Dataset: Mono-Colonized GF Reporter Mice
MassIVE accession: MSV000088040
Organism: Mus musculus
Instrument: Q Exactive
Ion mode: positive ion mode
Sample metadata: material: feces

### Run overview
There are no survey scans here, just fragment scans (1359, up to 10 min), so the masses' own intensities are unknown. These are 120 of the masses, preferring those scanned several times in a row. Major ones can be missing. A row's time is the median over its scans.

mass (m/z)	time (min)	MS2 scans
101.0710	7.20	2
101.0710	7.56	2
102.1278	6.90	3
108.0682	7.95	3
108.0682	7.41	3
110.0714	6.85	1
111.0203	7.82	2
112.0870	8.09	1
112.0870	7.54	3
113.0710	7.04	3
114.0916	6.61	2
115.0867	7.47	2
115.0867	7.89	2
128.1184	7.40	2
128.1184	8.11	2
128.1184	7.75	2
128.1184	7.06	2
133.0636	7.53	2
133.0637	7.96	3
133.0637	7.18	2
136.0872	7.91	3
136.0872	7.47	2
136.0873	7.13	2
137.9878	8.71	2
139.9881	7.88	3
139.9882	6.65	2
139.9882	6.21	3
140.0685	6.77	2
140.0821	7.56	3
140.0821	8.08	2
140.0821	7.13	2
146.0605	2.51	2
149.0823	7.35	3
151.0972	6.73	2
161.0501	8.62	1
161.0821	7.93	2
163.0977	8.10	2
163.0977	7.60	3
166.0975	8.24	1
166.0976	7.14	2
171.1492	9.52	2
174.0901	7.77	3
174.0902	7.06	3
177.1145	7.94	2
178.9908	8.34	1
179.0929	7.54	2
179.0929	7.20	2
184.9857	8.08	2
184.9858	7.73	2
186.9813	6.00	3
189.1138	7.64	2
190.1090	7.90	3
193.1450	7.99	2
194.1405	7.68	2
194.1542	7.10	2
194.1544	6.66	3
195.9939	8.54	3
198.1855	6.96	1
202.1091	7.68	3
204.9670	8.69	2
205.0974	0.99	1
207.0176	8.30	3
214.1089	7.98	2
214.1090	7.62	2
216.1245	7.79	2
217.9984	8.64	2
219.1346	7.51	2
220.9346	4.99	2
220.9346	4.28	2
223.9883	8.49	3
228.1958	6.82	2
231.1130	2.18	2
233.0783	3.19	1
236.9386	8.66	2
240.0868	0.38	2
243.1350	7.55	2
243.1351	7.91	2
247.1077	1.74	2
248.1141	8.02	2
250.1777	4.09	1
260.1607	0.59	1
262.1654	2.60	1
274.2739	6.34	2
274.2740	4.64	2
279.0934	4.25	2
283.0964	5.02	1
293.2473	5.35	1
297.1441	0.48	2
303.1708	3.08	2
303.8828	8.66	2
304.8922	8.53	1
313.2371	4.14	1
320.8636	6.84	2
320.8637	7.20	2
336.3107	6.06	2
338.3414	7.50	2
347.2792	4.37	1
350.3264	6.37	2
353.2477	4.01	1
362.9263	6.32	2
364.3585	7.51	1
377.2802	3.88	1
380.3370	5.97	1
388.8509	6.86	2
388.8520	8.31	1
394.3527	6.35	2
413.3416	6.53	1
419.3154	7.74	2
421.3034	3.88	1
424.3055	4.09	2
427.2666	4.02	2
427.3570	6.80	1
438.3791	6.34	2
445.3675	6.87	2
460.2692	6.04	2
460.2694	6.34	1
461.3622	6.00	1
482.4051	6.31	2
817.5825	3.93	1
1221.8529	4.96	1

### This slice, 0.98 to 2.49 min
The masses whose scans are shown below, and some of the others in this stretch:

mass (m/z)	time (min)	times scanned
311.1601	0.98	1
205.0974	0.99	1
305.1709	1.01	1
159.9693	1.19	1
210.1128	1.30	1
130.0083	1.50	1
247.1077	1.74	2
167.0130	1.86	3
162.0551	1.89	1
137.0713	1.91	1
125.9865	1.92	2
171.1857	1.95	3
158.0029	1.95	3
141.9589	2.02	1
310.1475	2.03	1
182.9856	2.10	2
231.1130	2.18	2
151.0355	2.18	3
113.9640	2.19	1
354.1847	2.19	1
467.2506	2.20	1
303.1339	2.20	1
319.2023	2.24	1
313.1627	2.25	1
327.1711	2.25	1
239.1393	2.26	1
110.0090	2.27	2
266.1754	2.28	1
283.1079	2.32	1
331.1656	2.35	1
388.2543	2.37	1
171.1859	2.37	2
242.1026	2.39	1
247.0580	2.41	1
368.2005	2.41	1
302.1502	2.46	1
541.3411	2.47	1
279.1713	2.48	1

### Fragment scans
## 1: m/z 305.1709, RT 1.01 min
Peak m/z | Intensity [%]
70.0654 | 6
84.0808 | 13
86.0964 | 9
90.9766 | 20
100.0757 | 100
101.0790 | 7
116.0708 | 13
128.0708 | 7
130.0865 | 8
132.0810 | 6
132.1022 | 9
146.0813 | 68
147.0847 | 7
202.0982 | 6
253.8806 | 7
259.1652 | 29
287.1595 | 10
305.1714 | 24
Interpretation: Ion C13H25N2O6+, likely [M+H]+ of C13H24N2O6; structure open. (p = 0.96).
Peak assignments:
  305.1714 = C13H25N2O6+ precursor
  287.1595 = C13H23N2O5+
  259.1652 = C12H23N2O4+
  146.0813 = C6H12NO3+
  132.1022 = C6H14NO2+
  132.0810 = C9H10N+
  130.0865 = C6H12NO2+
  128.0708 = C6H10NO2+
  116.0708 = C5H10NO2+
  100.0757 = C5H10NO+
  86.0964 = C5H12N+
  84.0808 = C5H10N+
  70.0654 = C4H8N+
Ranked candidates for C13H24N2O6 [M+H]+:
  CCC(C)C(NC(=O)C(NC(C)C(=O)O)C(C)O)C(=O)O (in silico) 5%
  CCC(C)C(NC(=O)C(C)NC(C(=O)O)C(C)O)C(=O)O (in silico) 5%
  none of these 90%

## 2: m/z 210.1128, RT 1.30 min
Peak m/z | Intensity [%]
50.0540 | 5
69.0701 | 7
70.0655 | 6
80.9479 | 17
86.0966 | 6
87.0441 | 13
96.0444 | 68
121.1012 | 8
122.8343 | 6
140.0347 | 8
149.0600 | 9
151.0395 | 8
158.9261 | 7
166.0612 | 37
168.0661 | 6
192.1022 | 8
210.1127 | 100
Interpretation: Ion formula C11H16NO3+; adduct and structure open. (p = 0.99).
Peak assignments:
  210.1127 = C11H16NO3+ precursor
  192.1022 = C11H14NO2+
  151.0395 = C8H7O3+
  149.0600 = C9H9O2+
  140.0347 = C6H6NO3+
  121.1012 = C9H13+
  96.0444 = C5H6NO+
  87.0441 = C4H7O2+
  86.0966 = C5H12N+
  70.0655 = C4H8N+
  69.0701 = C5H9+
Ranked candidates for C11H15NO3 [M+H]+:
  6-(4-oxo-1-pyridinyl)hexanoic acid, O=C(O)CCCCCn1ccc(=O)cc1 10%
  6-pyridin-3-yloxyhexanoic acid, O=C(O)CCCCCOc1cccnc1 7%
  none of these 83%

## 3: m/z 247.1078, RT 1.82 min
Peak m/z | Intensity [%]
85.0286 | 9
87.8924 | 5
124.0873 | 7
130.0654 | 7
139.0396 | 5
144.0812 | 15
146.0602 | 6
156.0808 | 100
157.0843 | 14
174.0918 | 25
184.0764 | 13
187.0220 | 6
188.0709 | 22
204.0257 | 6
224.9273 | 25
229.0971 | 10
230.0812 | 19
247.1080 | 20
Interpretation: Ion C13H15N2O3+, likely [M+H]+ of C13H14N2O3; structure open. (p = 0.89).
Peak assignments:
  247.1080 = C13H15N2O3+ precursor
  230.0812 = C13H12NO3+
  229.0971 = C13H13N2O2+
  188.0709 = C11H10NO2+
  184.0764 = C12H10NO+
  174.0918 = C11H12NO+
  156.0808 = C11H10N+
  146.0602 = C9H8NO+
  144.0812 = C10H10N+
  139.0396 = C7H7O3+
  130.0654 = C9H8N+
  85.0286 = C4H5O2+
Ranked candidates for C13H14N2O3 [M+H]+:
  O=C(O)C1Cc2c([nH]c3ccccc23)C(CO)N1 28%
  N-Acetyltryptophan, CC(=O)NC(Cc1c[nH]c2ccccc12)C(=O)O 4%
  none of these 68%

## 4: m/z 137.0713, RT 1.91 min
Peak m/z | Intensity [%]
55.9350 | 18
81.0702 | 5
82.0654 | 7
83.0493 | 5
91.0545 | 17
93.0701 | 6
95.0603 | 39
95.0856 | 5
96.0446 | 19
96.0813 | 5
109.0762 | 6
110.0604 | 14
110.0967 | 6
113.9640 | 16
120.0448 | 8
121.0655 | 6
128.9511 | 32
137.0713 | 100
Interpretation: Ion formula C7H9N2O+; adduct and structure open.

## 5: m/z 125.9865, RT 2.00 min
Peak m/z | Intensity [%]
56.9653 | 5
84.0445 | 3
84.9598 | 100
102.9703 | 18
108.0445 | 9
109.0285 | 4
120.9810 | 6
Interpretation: Probably not a sample metabolite as such: calcium adduct ion, CaC3H4NO2+. (p = 0.65)

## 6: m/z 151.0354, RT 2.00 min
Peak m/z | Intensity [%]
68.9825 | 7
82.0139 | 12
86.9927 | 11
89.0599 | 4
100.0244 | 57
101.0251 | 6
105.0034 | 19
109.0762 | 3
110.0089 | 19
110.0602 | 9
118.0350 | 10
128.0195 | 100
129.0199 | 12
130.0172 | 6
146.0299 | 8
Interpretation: Probably not a sample metabolite as such: magnesium adduct ion, MgC5H7N2O2+. (p = 0.79)

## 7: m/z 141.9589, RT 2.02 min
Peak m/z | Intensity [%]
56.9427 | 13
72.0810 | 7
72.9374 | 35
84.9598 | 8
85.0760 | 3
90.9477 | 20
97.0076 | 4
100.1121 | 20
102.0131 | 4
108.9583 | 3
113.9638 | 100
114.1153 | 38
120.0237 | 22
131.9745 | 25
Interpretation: Reads as inorganic or metal-containing ion. (p = 0.80)

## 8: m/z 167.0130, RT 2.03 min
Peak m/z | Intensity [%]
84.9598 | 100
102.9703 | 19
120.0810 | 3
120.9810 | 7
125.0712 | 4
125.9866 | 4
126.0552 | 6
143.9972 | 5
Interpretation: Reads as inorganic or metal-containing ion. (p = 0.80)

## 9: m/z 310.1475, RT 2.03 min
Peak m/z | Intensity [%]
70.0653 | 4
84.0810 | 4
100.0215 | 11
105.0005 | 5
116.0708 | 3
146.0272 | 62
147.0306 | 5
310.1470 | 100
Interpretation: Best formula C16H23NO3S as [M+H]+; not identified further.
Peak assignments:
  310.1470 = C16H24NO3S+ precursor
  146.0272 = C5H8NO2S+
  116.0708 = C5H10NO2+
  105.0005 = C3H5O2S+
  100.0215 = C4H6NS+
  84.0810 = C5H10N+
  70.0653 = C4H8N+

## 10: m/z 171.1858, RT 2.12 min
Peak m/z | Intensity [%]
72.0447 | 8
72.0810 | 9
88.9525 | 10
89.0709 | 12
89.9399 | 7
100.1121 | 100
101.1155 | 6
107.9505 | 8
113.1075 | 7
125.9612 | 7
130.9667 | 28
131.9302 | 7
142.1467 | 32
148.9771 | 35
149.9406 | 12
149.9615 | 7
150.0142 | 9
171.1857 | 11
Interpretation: Ion C10H23N2+, likely [M+H]+ of C10H22N2; structure open. (p = 0.86).
Peak assignments:
  171.1857 = C10H23N2+ precursor
  113.1075 = C6H13N2+
  100.1121 = C6H14N+
  72.0810 = C4H10N+
Ranked candidates for C10H22N2 [M+H]+:
  N,N,N',N'-tetraethylethene-1,2-diamine, CCN(C=CN(CC)CC)CC 17%
  none of these 83%

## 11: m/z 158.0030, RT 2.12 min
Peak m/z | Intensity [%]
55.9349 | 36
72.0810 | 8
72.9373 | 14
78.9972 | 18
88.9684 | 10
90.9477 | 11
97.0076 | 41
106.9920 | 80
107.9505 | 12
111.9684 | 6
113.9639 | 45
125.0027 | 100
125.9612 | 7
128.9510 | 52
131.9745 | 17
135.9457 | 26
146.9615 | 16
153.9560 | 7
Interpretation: Probably not a sample metabolite as such: iron adduct ion, FeC5H10O2+. This scan alone may not settle the call. (p = 0.94)

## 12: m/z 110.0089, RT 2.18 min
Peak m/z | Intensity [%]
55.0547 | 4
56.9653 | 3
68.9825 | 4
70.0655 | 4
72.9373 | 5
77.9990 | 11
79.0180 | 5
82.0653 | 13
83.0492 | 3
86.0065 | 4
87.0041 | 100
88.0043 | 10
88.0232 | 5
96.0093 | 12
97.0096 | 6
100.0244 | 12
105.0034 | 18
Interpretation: Probably not a sample metabolite as such: magnesium adduct ion, MgC3H4NO2+. (p = 0.94)

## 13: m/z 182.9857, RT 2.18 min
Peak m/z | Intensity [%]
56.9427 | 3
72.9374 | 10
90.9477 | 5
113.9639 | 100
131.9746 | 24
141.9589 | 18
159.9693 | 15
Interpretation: Reads as inorganic or metal-containing ion. (p = 0.80)

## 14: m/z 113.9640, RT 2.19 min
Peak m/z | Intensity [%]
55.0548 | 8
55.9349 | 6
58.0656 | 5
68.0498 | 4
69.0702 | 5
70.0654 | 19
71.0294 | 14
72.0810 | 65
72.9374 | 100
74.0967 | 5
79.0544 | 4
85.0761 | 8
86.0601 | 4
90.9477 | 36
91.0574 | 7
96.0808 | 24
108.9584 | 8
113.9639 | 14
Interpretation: Probably not a sample metabolite as such: iron adduct ion, FeC2H4NO+. This scan alone may not settle the call. (p = 0.95)

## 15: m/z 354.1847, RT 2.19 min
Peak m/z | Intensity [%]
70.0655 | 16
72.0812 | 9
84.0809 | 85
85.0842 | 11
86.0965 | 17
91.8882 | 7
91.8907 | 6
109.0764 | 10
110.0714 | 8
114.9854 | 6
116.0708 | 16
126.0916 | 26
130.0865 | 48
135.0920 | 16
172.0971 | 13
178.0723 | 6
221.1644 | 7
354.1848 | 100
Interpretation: Ion formula C17H28N3O3S+; adduct and structure open. (p = 0.94). Class: Carboxylic acids and derivatives.
Peak assignments:
  354.1848 = C17H28N3O3S+ precursor
  221.1644 = C13H21N2O+
  172.0971 = C8H14NO3+
  135.0920 = C8H11N2+
  130.0865 = C6H12NO2+
  126.0916 = C7H12NO+
  116.0708 = C5H10NO2+
  114.9854 = C4H3O2S+
  110.0714 = C5H8N3+
  109.0764 = C6H9N2+
  86.0965 = C5H12N+
  84.0809 = C5H10N+
  72.0812 = C4H10N+
  70.0655 = C4H8N+

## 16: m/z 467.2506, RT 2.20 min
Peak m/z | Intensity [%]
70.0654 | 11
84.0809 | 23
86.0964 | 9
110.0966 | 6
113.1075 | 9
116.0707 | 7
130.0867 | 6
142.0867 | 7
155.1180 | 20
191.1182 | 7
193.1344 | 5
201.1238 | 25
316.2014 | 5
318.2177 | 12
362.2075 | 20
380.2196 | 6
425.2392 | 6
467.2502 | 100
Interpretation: Ion formula probably C22H35N4O7+. This scan alone may not settle the call. (p = 0.72).
Peak assignments:
  467.2502 = C22H35N4O7+ precursor
  425.2392 = C20H33N4O6+
  362.2075 = C19H28N3O4+
  318.2177 = C18H28N3O2+
  316.2014 = C18H26N3O2+
  201.1238 = C9H17N2O3+
  193.1344 = C11H17N2O+
  191.1182 = C11H15N2O+
  155.1180 = C8H15N2O+
  142.0867 = C7H12NO2+
  130.0867 = C6H12NO2+
  116.0707 = C5H10NO2+
  113.1075 = C6H13N2+
  110.0966 = C7H12N+
  86.0964 = C5H12N+
  84.0809 = C5H10N+
  70.0654 = C4H8N+

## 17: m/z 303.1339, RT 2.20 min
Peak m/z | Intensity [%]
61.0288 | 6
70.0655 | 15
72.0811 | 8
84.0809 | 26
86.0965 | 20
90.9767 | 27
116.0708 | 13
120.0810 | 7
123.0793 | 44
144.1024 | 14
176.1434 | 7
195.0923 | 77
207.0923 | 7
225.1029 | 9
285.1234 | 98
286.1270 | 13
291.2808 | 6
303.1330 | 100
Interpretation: [M+H]+ of C16H18N2O4; best candidate, uncertain: Aspergillspin B, OCC(O)C(O)CC(O)c1nccc2c1[nH]c1ccccc12. This scan alone may not settle the call. (p = 0.57).
Peak assignments:
  303.1330 = C16H19N2O4+ precursor
  285.1234 = C16H17N2O3+
  225.1029 = C14H13N2O+
  207.0923 = C14H11N2+
  195.0923 = C13H11N2+
  144.1024 = C7H14NO2+
  120.0810 = C8H10N+
  116.0708 = C5H10NO2+
  86.0965 = C5H12N+
  84.0809 = C5H10N+
  72.0811 = C4H10N+
  70.0655 = C4H8N+
  61.0288 = C2H5O2+
Ranked candidates for C16H18N2O4 [M+H]+:
  Aspergillspin B, OCC(O)C(O)CC(O)c1nccc2c1[nH]c1ccccc12 57%
  none of these 43%

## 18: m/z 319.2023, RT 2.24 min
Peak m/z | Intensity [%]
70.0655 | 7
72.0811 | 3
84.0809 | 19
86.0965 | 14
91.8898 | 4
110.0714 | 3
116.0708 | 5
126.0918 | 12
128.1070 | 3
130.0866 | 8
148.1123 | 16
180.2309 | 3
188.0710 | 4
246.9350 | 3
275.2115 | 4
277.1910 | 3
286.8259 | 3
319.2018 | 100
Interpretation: Precursor loses C2H2O to 277.1910. Low-mass fragments fit 148.1123 C10H14N+, 130.0866 C6H12NO2+, 128.1070 C7H14NO+, 126.0918 C7H12NO+, 116.0708 C5H10NO2+, 110.0714 C5H8N3+, 86.0965 C5H12N+, 84.0809 C5H10N+, 72.0811 C4H10N+, 70.0655 C4H8N+. Formula candidates: C18H27N2O3+, score 0.15. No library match.

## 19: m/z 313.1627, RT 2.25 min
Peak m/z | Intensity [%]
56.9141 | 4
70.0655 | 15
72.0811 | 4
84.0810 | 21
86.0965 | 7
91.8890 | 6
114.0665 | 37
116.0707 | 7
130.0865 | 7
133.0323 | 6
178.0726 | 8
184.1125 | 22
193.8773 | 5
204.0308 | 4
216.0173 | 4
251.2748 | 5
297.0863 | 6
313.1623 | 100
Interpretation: Low-mass fragments fit 130.0865 C6H12NO2+, 116.0707 C5H10NO2+, 114.0665 C4H8N3O+, 86.0965 C5H12N+, 84.0810 C5H10N+, 72.0811 C4H10N+, 70.0655 C4H8N+. No formula scored well. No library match.

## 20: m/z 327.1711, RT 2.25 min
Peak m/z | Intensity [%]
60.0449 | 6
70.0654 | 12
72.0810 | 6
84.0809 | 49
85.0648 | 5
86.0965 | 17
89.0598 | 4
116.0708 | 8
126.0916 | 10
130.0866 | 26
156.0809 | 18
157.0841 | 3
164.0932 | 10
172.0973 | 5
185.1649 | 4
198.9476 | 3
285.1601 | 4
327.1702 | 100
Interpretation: Low-mass fragments fit 164.0932 C7H10N5+, 156.0809 C11H10N+, 130.0866 C6H12NO2+, 126.0916 C7H12NO+, 116.0708 C5H10NO2+, 89.0598 C4H9O2+, 86.0965 C5H12N+, 85.0648 C5H9O+, 84.0809 C5H10N+, 72.0810 C4H10N+, 70.0654 C4H8N+, 60.0449 C2H6NO+. Formula candidates: C19H23N2O3+, score 0.36. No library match.

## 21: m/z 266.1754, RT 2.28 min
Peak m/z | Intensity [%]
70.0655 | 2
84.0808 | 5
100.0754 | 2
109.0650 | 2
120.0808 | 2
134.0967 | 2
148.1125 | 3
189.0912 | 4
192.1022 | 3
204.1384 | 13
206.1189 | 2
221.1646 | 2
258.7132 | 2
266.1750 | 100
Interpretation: Ion C15H24NO3+, likely [M+H]+ of C15H23NO3; structure open. (p = 0.88).
Peak assignments:
  266.1750 = C15H24NO3+ precursor
  204.1384 = C13H18NO+
  192.1022 = C11H14NO2+
  189.0912 = C12H13O2+
  148.1125 = C10H14N+
  134.0967 = C9H12N+
  120.0808 = C8H10N+
  109.0650 = C7H9O+
  100.0754 = C5H10NO+
  84.0808 = C5H10N+
  70.0655 = C4H8N+
Ranked candidates for C15H23NO3 [M+H]+:
  oxprenolol, C=CCOc1ccccc1OCC(O)CNC(C)C 44%
  CC1CCC(c2ccoc2)N2C1CCC(C)(O)C2O 4%
  none of these 52%

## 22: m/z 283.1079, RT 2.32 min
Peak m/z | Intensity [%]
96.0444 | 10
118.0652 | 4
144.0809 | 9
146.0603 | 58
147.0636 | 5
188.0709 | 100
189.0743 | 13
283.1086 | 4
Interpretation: Ion formula C16H15N2O3+; adduct and structure open. This scan alone may not settle the call. (p = 0.91).
Peak assignments:
  283.1086 = C16H15N2O3+ precursor
  188.0709 = C11H10NO2+
  146.0603 = C9H8NO+
  144.0809 = C10H10N+
  118.0652 = C8H8N+
  96.0444 = C5H6NO+
Ranked candidates for C16H15N2O3 [M]+:
  O=C(O)C(Cc1c[nH]c2ccccc12)[n+]1cccc(O)c1 (in silico) 18%
  none of these 82%

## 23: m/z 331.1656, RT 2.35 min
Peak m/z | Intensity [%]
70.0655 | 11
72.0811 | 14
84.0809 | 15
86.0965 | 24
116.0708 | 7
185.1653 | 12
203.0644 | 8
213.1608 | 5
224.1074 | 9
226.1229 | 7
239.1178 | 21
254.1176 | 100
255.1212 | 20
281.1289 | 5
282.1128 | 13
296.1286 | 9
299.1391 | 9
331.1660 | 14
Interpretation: Formula candidates: C18H23N2O4+, score 0.57. If right, neutral C18H22N2O4, [M+H]+. Under C18H23N2O4+: fragment formulas: 299.1391 C17H19N2O3+, 296.1286 C18H18NO3+, 282.1128 C17H16NO3+, 281.1289 C17H17N2O2+, 254.1176 C16H16NO2+, 239.1178 C15H15N2O+, 226.1229 C15H16NO+, 224.1074 C15H14NO+, 116.0708 C5H10NO2+, 86.0965 C5H12N+, 84.0809 C5H10N+, 72.0811 C4H10N+, 70.0655 C4H8N+. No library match.

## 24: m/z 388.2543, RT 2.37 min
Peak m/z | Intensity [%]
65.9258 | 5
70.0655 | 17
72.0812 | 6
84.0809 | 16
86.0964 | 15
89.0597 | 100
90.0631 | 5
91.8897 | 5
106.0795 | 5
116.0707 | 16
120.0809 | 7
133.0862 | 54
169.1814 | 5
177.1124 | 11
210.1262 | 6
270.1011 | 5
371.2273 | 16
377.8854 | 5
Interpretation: Likely Octaethylene glycol, OCCOCCOCCOCCOCCOCCOCCOCCO (C16H34O9, [M+NH4]+). (p = 0.87). Class: Organooxygen compounds.
Peak assignments:
  371.2273 = C16H35O9+
  177.1124 = C8H17O4+ (*CCOCCOCCOCCO)
  133.0862 = C6H13O3+ (*CCOCCOCCO)
  89.0597 = C4H9O2+ (*CCOCCO)
Ranked candidates for C16H34O9 [M+NH4]+:
  Octaethylene glycol, OCCOCCOCCOCCOCCOCCOCCOCCO 87%
  none of these 13%

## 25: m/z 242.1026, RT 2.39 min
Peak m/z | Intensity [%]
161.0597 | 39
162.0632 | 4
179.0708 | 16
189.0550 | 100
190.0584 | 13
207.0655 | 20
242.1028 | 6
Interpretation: Ion formula C11H16NO5+; adduct and structure open. (p = 1.00).
Peak assignments:
  242.1028 = C11H16NO5+ precursor
  207.0655 = C11H11O4+
  189.0550 = C11H9O3+
  179.0708 = C10H11O3+
  161.0597 = C10H9O2+

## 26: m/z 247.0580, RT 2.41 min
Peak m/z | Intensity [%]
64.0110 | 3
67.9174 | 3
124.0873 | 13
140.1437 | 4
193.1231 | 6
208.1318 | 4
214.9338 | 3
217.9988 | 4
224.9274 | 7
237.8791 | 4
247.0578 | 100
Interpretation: Ion formula C11H12NaO5+; adduct and structure open. Another ion of the same compound would help confirm this.

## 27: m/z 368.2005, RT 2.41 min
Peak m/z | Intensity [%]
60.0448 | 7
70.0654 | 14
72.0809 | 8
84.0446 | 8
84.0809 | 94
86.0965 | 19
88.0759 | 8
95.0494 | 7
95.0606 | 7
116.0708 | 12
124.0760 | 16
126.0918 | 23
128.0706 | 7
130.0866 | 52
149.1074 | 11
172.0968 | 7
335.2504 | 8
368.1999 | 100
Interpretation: Formula candidates: C18H30N3O3S+, score 0.58. If right, neutral C18H29N3O3S, [M+H]+. Under C18H30N3O3S+: peaks explained: 172.0968 C8H14NO3+, 149.1074 C9H13N2+, 130.0866 C6H12NO2+, 128.0706 C6H10NO2+, 126.0918 C7H12NO+, 124.0760 C7H10NO+, 116.0708 C5H10NO2+, 95.0606 C5H7N2+, 95.0494 C6H7O+, 88.0759 C4H10NO+, 86.0965 C5H12N+, 84.0809 C5H10N+, 84.0446 C4H6NO+, 72.0809 C4H10N+, 70.0654 C4H8N+, 60.0448 C2H6NO+. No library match.

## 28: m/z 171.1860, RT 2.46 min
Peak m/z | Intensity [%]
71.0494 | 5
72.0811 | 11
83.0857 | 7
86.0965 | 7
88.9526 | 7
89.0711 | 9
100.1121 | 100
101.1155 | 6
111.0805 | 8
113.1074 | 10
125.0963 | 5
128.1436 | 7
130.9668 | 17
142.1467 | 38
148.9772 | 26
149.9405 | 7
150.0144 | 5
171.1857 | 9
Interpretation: Ion C10H23N2+, likely [M+H]+ of C10H22N2; structure open. (p = 0.85).
Peak assignments:
  171.1857 = C10H23N2+ precursor
  128.1436 = C8H18N+
  113.1074 = C6H13N2+
  100.1121 = C6H14N+
  86.0965 = C5H12N+
  83.0857 = C6H11+
  72.0811 = C4H10N+

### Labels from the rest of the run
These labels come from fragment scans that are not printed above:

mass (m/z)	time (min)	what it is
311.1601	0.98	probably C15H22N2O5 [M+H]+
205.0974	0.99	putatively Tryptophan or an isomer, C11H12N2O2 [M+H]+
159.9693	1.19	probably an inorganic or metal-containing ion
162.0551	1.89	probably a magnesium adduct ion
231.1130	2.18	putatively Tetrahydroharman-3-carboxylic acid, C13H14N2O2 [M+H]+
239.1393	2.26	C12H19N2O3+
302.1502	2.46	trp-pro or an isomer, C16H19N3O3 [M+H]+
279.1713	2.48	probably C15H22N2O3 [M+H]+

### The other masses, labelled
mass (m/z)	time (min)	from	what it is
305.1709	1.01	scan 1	probably C13H24N2O6 [M+H]+
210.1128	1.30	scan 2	C11H16NO3+
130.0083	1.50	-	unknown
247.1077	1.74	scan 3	probably C13H14N2O3 [M+H]+
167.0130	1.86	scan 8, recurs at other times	probably an inorganic or metal-containing ion (perhaps background, or a peak's tail)
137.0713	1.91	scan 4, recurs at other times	probably C7H9N2O+ (perhaps background, or a peak's tail)
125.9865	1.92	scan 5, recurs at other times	probably a calcium adduct ion (perhaps background, or a peak's tail)
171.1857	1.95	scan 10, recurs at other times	probably C10H22N2 [M+H]+ (perhaps background, or a peak's tail)
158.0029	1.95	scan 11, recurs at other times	probably an iron adduct ion (perhaps background, or a peak's tail)
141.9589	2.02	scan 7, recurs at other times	probably an inorganic or metal-containing ion (perhaps background, or a peak's tail)
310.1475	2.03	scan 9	probably C16H23NO3S [M+H]+
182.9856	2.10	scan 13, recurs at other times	probably an inorganic or metal-containing ion (perhaps background, or a peak's tail)
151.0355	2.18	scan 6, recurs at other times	probably a magnesium adduct ion (perhaps background, or a peak's tail)
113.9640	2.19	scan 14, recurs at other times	probably an iron adduct ion (perhaps background, or a peak's tail)
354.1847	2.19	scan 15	C17H28N3O3S+
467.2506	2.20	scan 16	tentatively C22H35N4O7+
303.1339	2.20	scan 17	tentatively Aspergillspin B, C16H18N2O4 [M+H]+
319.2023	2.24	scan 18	unknown
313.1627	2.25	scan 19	unknown
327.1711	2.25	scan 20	unknown
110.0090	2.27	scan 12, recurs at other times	probably a magnesium adduct ion (perhaps background, or a peak's tail)
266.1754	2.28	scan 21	probably C15H23NO3 [M+H]+
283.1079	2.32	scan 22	probably C16H15N2O3+
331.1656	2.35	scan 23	unknown
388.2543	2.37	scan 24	likely Octaethylene glycol, C16H34O9 [M+NH4]+, usually a lab contaminant
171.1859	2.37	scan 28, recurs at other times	probably C10H22N2 [M+H]+ (perhaps background, or a peak's tail)
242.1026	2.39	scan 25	C11H16NO5+
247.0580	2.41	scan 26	probably C11H12NaO5+
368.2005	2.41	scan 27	unknown
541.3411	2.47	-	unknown